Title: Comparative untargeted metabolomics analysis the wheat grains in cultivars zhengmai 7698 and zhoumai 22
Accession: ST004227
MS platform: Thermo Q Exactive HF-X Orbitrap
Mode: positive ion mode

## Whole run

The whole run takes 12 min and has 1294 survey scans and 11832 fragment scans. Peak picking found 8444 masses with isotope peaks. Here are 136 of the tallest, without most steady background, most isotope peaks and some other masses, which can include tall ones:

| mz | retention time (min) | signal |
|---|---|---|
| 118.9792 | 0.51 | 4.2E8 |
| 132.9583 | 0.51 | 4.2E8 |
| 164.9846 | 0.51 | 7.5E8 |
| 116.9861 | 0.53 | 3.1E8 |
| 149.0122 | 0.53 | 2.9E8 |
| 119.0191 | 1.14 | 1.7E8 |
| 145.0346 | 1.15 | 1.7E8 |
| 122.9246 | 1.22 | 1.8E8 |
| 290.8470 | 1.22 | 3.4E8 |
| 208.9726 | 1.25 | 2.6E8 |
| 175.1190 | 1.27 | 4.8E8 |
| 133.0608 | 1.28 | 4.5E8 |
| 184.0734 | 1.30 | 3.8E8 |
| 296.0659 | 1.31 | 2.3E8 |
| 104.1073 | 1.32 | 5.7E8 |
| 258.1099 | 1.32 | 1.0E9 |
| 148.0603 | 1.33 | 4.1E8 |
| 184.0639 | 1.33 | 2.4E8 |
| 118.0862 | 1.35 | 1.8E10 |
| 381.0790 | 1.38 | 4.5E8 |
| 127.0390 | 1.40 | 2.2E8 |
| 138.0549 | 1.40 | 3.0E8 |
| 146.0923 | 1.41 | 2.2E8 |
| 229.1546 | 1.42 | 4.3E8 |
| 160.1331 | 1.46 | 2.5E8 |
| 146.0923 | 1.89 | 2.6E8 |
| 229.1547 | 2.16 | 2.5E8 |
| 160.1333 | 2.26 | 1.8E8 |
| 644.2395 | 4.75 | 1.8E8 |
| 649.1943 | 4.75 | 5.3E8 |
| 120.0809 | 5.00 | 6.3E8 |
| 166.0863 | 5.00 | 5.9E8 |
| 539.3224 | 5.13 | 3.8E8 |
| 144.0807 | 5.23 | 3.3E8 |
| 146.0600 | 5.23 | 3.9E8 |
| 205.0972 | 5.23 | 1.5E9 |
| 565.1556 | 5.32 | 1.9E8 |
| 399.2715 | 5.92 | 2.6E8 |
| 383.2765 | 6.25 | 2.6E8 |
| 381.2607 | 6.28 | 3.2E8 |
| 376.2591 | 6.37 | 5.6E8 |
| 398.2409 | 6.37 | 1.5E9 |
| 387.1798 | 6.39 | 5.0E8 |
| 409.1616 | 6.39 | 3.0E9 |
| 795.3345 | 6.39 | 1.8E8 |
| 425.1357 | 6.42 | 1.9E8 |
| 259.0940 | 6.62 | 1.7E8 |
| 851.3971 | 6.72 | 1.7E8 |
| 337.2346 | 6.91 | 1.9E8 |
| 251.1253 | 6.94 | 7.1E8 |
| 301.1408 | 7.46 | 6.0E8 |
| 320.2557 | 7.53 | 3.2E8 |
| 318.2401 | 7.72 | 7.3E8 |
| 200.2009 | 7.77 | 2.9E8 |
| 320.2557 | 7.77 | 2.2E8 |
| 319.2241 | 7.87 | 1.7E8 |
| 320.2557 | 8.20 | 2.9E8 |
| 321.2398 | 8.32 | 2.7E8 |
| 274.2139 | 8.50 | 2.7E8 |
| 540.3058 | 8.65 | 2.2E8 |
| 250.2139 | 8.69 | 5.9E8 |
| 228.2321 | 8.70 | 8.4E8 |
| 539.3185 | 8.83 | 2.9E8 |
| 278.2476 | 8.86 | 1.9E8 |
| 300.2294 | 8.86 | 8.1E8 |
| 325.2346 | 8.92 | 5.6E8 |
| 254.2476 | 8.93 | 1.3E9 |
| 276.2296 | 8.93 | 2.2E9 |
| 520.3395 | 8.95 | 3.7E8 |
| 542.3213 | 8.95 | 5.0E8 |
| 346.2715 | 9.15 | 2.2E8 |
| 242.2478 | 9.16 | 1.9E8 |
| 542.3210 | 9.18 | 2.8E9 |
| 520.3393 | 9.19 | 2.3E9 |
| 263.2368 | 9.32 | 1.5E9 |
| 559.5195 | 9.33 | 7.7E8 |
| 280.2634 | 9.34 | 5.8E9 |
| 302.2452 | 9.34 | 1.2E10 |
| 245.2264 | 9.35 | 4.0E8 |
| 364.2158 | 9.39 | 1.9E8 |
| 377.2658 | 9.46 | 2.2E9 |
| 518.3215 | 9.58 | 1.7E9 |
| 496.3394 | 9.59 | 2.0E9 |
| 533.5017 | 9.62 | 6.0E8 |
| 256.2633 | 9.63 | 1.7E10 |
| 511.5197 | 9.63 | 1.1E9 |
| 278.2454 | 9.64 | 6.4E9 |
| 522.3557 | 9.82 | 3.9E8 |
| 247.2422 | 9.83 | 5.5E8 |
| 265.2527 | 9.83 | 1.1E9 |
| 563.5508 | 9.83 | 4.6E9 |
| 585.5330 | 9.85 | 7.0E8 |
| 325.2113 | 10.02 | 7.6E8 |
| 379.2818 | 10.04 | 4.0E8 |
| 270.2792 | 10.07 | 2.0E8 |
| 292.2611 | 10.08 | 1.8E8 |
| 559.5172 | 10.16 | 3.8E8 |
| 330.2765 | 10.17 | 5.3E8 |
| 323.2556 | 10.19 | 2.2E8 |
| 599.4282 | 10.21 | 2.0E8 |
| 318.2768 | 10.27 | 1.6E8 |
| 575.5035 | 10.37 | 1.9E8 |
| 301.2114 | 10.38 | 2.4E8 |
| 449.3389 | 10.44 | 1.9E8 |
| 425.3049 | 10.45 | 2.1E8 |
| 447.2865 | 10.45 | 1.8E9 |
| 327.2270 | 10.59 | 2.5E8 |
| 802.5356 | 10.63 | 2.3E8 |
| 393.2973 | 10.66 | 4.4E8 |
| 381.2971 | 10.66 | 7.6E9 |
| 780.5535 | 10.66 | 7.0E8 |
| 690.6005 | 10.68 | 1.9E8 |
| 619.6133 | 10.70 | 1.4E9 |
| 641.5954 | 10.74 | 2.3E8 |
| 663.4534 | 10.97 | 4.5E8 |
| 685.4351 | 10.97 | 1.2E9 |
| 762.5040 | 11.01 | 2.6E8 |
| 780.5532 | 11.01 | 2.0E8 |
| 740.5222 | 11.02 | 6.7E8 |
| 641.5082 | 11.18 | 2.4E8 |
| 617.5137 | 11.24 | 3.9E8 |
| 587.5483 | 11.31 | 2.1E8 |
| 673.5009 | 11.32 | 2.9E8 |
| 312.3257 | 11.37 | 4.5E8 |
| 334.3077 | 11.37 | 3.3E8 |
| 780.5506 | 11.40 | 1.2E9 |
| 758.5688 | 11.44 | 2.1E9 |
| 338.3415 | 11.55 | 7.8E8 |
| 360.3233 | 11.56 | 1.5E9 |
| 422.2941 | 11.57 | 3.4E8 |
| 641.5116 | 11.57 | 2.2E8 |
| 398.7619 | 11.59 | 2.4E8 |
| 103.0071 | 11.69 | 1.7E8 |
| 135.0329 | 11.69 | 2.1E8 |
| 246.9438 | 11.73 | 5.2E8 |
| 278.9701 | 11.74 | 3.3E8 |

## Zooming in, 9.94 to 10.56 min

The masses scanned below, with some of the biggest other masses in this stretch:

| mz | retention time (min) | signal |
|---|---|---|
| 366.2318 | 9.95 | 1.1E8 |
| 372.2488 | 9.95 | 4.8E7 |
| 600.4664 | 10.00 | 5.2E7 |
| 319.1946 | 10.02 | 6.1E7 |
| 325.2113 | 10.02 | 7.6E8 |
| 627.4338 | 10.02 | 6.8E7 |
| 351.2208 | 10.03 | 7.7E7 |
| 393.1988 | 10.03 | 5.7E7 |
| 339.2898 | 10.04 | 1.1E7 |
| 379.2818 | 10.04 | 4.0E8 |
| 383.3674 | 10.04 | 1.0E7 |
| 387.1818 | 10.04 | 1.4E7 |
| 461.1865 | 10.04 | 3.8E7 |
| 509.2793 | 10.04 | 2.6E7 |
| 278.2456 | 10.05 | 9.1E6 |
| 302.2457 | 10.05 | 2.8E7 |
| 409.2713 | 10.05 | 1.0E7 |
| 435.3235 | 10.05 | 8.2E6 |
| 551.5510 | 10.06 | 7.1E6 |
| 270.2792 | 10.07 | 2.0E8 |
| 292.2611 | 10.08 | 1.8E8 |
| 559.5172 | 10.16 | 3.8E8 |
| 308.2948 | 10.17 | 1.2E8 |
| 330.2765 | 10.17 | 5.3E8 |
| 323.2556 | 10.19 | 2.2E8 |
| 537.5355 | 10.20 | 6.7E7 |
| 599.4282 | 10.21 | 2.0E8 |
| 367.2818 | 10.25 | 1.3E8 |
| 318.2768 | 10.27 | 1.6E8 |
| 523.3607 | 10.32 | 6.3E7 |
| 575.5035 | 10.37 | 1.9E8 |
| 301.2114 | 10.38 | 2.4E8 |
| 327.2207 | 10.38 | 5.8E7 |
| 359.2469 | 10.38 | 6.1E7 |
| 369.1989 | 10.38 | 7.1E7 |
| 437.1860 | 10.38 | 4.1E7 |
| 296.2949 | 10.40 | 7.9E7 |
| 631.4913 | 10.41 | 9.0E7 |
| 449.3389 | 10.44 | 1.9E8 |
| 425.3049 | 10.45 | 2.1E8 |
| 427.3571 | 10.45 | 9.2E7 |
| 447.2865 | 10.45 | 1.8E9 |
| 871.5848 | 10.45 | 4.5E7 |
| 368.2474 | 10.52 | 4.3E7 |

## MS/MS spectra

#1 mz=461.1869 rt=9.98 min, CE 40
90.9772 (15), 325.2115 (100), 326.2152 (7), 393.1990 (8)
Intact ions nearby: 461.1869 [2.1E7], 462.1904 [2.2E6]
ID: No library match. No formula scored well.

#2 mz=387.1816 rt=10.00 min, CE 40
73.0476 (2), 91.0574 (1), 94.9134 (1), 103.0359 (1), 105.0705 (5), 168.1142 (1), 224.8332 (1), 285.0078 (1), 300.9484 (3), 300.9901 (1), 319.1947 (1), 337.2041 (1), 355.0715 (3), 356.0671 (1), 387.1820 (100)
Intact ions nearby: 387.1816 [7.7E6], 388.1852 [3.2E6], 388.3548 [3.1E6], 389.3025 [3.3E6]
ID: Reads as siloxane background ion. Estimated probability 0.95.

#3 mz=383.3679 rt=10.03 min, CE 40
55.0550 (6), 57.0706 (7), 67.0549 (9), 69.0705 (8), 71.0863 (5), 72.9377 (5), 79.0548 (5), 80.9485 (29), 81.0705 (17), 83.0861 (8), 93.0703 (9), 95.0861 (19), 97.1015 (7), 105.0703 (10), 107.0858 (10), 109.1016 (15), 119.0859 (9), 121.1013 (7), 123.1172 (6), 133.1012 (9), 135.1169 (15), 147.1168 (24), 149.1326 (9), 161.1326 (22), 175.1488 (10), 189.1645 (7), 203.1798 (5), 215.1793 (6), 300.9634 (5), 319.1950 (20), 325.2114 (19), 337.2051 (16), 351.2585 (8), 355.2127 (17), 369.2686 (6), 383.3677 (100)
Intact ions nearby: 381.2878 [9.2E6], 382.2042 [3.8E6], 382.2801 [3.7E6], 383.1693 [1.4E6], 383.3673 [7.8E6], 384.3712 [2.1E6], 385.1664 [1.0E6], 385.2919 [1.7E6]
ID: Ion formula probably C28H47+. Estimated probability 0.86.
Fragment ions: 383.3677 precursor; 215.1793 C16H23+; 203.1798 C15H23+; 189.1645 C14H21+; 175.1488 C13H19+; 161.1326 C12H17+; 149.1326 C11H17+; 147.1168 C11H15+; 135.1169 C10H15+; 133.1012 C10H13+; 123.1172 C9H15+; 121.1013 C9H13+; 119.0859 C9H11+; 109.1016 C8H13+; 107.0858 C8H11+; 105.0703 C8H9+; 97.1015 C7H13+; 95.0861 C7H11+; 93.0703 C7H9+; 83.0861 C6H11+; 81.0705 C6H9+; 79.0548 C6H7+; 71.0863 C5H11+; 69.0705 C5H9+; 67.0549 C5H7+; 57.0706 C4H9+; 55.0550 C4H7+
Ranked candidates: Campesterol, CC(C)C(C)CCC(C)C1CCC2C3CC=C4CC(O)CCC4(C)C3CCC12C as [M+H-H2O]+ 0.25; CC1=CC2=CCC3C(CCC4(C)C(C(C)CCCC(C)C)CCC34)C2(C)CC1 as [M+H]+ 0.04; CCCCCC(CC)C1CCC2C3CC=C4C=C(C)CCC4(C)C3CCC12C as [M+H]+ 0.04; other 0.67

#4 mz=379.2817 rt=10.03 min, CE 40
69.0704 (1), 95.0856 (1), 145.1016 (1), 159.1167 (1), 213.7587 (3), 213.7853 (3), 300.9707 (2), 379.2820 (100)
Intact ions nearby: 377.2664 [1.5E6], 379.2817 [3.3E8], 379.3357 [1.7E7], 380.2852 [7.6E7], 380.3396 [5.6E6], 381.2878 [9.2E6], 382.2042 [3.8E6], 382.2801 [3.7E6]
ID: The ion is C21H40NaO4+. Another ion of the same compound would help confirm this.

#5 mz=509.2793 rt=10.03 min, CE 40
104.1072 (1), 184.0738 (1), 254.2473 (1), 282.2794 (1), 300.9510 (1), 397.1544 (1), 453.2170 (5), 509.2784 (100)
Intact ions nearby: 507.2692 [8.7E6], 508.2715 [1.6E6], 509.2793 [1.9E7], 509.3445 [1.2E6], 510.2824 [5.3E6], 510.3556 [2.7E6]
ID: Ion C29H43NaO4P+, likely [M+Na]+ of C29H43O4P; structure open. Another ion of the same compound would help confirm this. Estimated probability 0.88.
Fragment ions: 509.2784 precursor; 453.2170 C25H35NaO4P+; 397.1544 C21H27NaO4P+

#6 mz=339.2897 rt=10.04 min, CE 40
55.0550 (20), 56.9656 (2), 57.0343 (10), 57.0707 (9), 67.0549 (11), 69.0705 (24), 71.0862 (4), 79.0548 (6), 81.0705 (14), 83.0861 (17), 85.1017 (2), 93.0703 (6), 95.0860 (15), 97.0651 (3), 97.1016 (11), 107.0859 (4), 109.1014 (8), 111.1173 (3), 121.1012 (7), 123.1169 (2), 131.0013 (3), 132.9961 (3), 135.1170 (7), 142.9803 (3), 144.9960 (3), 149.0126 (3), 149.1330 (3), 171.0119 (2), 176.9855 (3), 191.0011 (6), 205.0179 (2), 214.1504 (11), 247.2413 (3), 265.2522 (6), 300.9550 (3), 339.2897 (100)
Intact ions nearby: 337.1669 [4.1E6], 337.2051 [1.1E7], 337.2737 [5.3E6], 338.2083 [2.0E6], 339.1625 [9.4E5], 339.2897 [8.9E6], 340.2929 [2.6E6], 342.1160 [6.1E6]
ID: The ion is C21H39O3+. Estimated probability 1.00. Class: Glycerolipids. Possibly formed in the source.
Fragment ions: 339.2897 precursor; 149.1330 C11H17+; 135.1170 C10H15+; 123.1169 C9H15+; 121.1012 C9H13+; 111.1173 C8H15+; 109.1014 C8H13+; 107.0859 C8H11+; 97.1016 C7H13+; 97.0651 C6H9O+; 95.0860 C7H11+; 93.0703 C7H9+; 85.1017 C6H13+; 83.0861 C6H11+; 81.0705 C6H9+; 79.0548 C6H7+; 71.0862 C5H11+; 69.0705 C5H9+; 67.0549 C5H7+; 57.0707 C4H9+; 57.0343 C3H5O+; 55.0550 C4H7+

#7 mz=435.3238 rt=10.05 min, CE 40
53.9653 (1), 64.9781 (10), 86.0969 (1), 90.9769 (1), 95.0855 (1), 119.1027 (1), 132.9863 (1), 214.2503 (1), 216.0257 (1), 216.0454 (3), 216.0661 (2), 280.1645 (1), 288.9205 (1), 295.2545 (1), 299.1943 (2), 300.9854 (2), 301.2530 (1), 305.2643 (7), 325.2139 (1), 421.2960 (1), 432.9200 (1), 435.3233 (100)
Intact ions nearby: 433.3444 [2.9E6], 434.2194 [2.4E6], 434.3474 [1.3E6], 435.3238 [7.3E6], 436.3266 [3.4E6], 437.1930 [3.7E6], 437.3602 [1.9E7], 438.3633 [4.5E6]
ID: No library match. No formula scored well. Fragments with one fitting formula: 95.0855 C7H11+, 86.0969 C5H12N+.

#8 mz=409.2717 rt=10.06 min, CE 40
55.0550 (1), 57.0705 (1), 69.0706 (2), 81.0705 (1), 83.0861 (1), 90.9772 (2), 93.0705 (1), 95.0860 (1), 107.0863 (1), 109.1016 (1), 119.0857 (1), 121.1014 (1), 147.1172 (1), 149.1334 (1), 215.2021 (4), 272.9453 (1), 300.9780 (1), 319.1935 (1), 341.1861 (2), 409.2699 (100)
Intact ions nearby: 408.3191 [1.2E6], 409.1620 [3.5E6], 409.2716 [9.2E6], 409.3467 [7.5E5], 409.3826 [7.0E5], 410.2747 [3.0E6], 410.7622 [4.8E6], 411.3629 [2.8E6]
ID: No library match. No formula scored well. Fragments with one fitting formula: 149.1334 C11H17+, 147.1172 C11H15+, 121.1014 C9H13+, 119.0857 C9H11+, 109.1016 C8H13+, 107.0863 C8H11+, 95.0860 C7H11+, 93.0705 C7H9+, 83.0861 C6H11+, 81.0705 C6H9+, 69.0706 C5H9+, 57.0705 C4H9+, 55.0550 C4H7+.

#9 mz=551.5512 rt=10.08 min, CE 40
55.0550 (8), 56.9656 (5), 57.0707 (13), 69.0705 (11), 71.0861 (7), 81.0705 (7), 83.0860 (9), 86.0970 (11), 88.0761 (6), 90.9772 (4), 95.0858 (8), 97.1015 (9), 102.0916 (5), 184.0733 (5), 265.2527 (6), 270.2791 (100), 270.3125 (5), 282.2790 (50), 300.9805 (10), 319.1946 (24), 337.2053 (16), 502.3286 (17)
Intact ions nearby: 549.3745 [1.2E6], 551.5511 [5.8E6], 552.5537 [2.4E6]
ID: Ion formula probably C35H71N2O2+. Estimated probability 0.60. Class: Fatty Acyls.
Fragment ions: 282.2790 C18H36NO+; 270.2791 C17H36NO+; 265.2527 C18H33O+; 102.0916 C5H12NO+; 97.1015 C7H13+; 95.0858 C7H11+; 88.0761 C4H10NO+; 86.0970 C5H12N+; 83.0860 C6H11+; 81.0705 C6H9+; 71.0861 C5H11+; 69.0705 C5H9+; 57.0707 C4H9+; 55.0550 C4H7+

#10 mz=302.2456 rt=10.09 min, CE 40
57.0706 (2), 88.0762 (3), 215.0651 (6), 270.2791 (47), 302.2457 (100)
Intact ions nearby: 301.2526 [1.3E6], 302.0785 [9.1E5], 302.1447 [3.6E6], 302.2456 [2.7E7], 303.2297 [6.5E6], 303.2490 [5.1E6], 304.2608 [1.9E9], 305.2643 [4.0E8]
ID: The ion is C18H33NNaO+. Another ion of the same compound would help confirm this.

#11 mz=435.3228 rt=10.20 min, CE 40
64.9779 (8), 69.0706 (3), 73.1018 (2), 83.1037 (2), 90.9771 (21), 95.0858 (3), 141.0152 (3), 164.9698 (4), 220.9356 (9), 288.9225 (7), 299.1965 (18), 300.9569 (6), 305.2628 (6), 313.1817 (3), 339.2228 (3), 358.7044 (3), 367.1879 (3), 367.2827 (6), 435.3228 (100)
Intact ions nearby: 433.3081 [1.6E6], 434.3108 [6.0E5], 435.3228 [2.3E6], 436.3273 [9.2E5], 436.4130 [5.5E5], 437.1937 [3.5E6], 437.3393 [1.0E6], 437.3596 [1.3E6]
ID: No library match. No formula scored well. Fragments with one fitting formula: 95.0858 C7H11+, 73.1018 C5H13+, 69.0706 C5H9+.

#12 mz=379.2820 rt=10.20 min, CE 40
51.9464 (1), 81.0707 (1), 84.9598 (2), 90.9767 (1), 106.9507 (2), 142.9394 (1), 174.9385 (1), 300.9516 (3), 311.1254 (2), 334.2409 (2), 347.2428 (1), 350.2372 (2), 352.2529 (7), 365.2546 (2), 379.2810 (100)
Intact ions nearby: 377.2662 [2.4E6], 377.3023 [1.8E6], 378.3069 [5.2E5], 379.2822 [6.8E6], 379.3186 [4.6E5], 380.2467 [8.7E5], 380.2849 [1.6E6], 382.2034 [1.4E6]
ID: Ion formula probably C21H40NaO4+. Another ion of the same compound would help confirm this.

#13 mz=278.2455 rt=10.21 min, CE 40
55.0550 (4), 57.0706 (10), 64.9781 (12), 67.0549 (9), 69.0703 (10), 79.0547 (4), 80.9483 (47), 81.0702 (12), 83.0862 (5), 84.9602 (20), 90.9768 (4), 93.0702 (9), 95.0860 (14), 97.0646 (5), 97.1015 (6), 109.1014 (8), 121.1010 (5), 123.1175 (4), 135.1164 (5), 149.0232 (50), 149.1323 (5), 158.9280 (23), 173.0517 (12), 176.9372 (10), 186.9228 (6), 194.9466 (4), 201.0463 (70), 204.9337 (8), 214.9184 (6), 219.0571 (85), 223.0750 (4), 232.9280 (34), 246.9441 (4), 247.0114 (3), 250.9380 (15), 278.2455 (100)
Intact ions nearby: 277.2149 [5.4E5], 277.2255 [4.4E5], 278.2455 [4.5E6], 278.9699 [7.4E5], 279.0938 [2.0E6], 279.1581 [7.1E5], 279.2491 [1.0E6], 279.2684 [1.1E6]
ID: The ion is C16H33NNaO+. Another ion of the same compound would help confirm this. Some main peaks are unassigned, so the spectrum may be mixed.

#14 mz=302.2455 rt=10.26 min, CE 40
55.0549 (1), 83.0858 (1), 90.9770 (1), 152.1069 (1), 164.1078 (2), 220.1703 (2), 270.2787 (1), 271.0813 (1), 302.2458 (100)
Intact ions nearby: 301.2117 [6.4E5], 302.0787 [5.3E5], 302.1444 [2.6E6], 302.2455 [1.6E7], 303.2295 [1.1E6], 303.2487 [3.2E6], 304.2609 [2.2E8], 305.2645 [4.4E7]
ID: The ion is C18H33NNaO+. Another ion of the same compound would help confirm this.

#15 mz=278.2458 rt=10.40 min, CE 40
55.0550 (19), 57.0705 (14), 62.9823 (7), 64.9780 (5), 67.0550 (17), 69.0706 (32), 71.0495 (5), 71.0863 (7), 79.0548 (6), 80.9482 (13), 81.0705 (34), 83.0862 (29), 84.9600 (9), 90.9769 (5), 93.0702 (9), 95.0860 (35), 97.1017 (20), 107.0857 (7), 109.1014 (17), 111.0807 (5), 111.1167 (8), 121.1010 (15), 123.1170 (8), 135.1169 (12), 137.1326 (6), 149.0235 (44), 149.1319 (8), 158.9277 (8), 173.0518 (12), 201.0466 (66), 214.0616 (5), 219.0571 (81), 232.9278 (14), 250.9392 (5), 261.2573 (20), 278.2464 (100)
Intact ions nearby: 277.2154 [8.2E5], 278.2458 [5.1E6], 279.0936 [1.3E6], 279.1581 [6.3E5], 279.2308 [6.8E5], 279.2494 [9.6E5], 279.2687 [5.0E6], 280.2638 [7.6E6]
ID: The ion is C16H33NNaO+. Another ion of the same compound would help confirm this. Estimated probability 0.94.
Fragment ions: 278.2464 precursor; 149.1319 C11H17+; 137.1326 C10H17+; 135.1169 C10H15+; 123.1170 C9H15+; 121.1010 C9H13+; 111.1167 C8H15+; 111.0807 C7H11O+; 109.1014 C8H13+; 107.0857 C8H11+; 97.1017 C7H13+; 95.0860 C7H11+; 93.0702 C7H9+; 83.0862 C6H11+; 81.0705 C6H9+; 79.0548 C6H7+; 71.0863 C5H11+; 71.0495 C4H7O+; 69.0706 C5H9+; 67.0550 C5H7+; 57.0705 C4H9+; 55.0550 C4H7+

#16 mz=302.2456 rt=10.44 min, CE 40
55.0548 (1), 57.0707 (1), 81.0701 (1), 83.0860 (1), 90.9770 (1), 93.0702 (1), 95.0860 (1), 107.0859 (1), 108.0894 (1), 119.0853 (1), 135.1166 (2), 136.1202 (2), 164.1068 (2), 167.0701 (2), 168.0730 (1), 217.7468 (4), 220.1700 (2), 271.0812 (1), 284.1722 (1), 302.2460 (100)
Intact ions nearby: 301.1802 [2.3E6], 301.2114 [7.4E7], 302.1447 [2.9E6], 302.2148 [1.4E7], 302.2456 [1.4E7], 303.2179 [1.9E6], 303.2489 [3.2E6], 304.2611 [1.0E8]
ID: The ion is C18H33NNaO+. Another ion of the same compound would help confirm this. The spectrum may be mixed.

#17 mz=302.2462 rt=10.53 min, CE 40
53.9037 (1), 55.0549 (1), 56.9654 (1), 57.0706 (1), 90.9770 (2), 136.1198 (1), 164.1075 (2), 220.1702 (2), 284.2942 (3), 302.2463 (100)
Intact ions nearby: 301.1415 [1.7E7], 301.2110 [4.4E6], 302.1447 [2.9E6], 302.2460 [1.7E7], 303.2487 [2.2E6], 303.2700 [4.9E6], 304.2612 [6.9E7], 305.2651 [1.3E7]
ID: The ion is C18H33NNaO+. Another ion of the same compound would help confirm this.

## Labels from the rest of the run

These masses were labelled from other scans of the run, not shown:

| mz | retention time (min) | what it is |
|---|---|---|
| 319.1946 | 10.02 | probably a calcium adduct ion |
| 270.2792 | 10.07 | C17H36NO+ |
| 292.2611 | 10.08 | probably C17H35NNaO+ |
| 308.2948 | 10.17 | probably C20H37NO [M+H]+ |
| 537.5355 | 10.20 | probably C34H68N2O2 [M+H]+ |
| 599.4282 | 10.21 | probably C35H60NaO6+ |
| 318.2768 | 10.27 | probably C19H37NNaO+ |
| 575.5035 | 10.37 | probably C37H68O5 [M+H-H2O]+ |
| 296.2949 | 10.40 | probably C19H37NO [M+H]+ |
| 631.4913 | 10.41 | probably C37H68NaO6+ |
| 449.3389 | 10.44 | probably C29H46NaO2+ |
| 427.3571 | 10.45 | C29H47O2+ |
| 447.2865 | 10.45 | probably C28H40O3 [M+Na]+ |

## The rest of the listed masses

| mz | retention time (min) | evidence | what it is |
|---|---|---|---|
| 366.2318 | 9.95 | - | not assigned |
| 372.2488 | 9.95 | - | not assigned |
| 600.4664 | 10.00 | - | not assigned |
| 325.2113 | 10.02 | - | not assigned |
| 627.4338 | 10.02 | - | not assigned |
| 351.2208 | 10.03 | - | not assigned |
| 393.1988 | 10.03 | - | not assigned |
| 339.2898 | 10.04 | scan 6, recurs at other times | C21H39O3+ (perhaps background, or a peak's tail) |
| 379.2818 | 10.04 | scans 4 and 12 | probably C21H40NaO4+ |
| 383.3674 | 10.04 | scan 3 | tentatively C28H47+ |
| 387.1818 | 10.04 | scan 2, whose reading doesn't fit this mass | not assigned |
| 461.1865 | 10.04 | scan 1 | not assigned |
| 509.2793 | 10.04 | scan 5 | probably C29H43O4P [M+Na]+ |
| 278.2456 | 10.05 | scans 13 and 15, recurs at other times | probably C16H33NNaO+ (the spectrum may be mixed) (perhaps background, or a peak's tail) |
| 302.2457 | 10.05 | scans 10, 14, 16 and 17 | probably C18H33NNaO+ |
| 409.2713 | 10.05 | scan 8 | not assigned |
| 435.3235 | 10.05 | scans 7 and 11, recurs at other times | not assigned (perhaps background, or a peak's tail) |
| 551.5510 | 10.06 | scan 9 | tentatively C35H71N2O2+ |
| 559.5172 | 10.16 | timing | probably [M+Na]+ of the molecule that gives 537.5355 (C34H68N2O2) |
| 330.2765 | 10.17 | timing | probably [M+Na]+ of the molecule that gives 308.2948 (C20H37NO) |
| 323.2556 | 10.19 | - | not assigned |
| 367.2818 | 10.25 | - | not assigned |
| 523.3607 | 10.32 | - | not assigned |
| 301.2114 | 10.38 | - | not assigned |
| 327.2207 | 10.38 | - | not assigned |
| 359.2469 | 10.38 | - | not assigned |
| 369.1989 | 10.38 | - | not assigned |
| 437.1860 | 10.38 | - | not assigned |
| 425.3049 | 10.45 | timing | probably [M+H]+ of the molecule that gives 447.2865 (C28H40O3) |
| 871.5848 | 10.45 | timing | probably [2M+Na]+ of the molecule that gives 447.2865 (C28H40O3) |
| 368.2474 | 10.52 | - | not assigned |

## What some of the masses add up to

- At 10.17 min, 2 masses probably come from one molecule, C20H37NO: 308.2948 [M+H]+ and 330.2765 [M+Na]+.
- At 10.20 min, 2 masses probably come from one molecule, C34H68N2O2: 537.5355 [M+H]+ and 559.5172 [M+Na]+.
- At 10.45 min, 3 masses probably come from one molecule, C28H40O3: 447.2865 [M+Na]+, 425.3049 [M+H]+ and 871.5848 [2M+Na]+.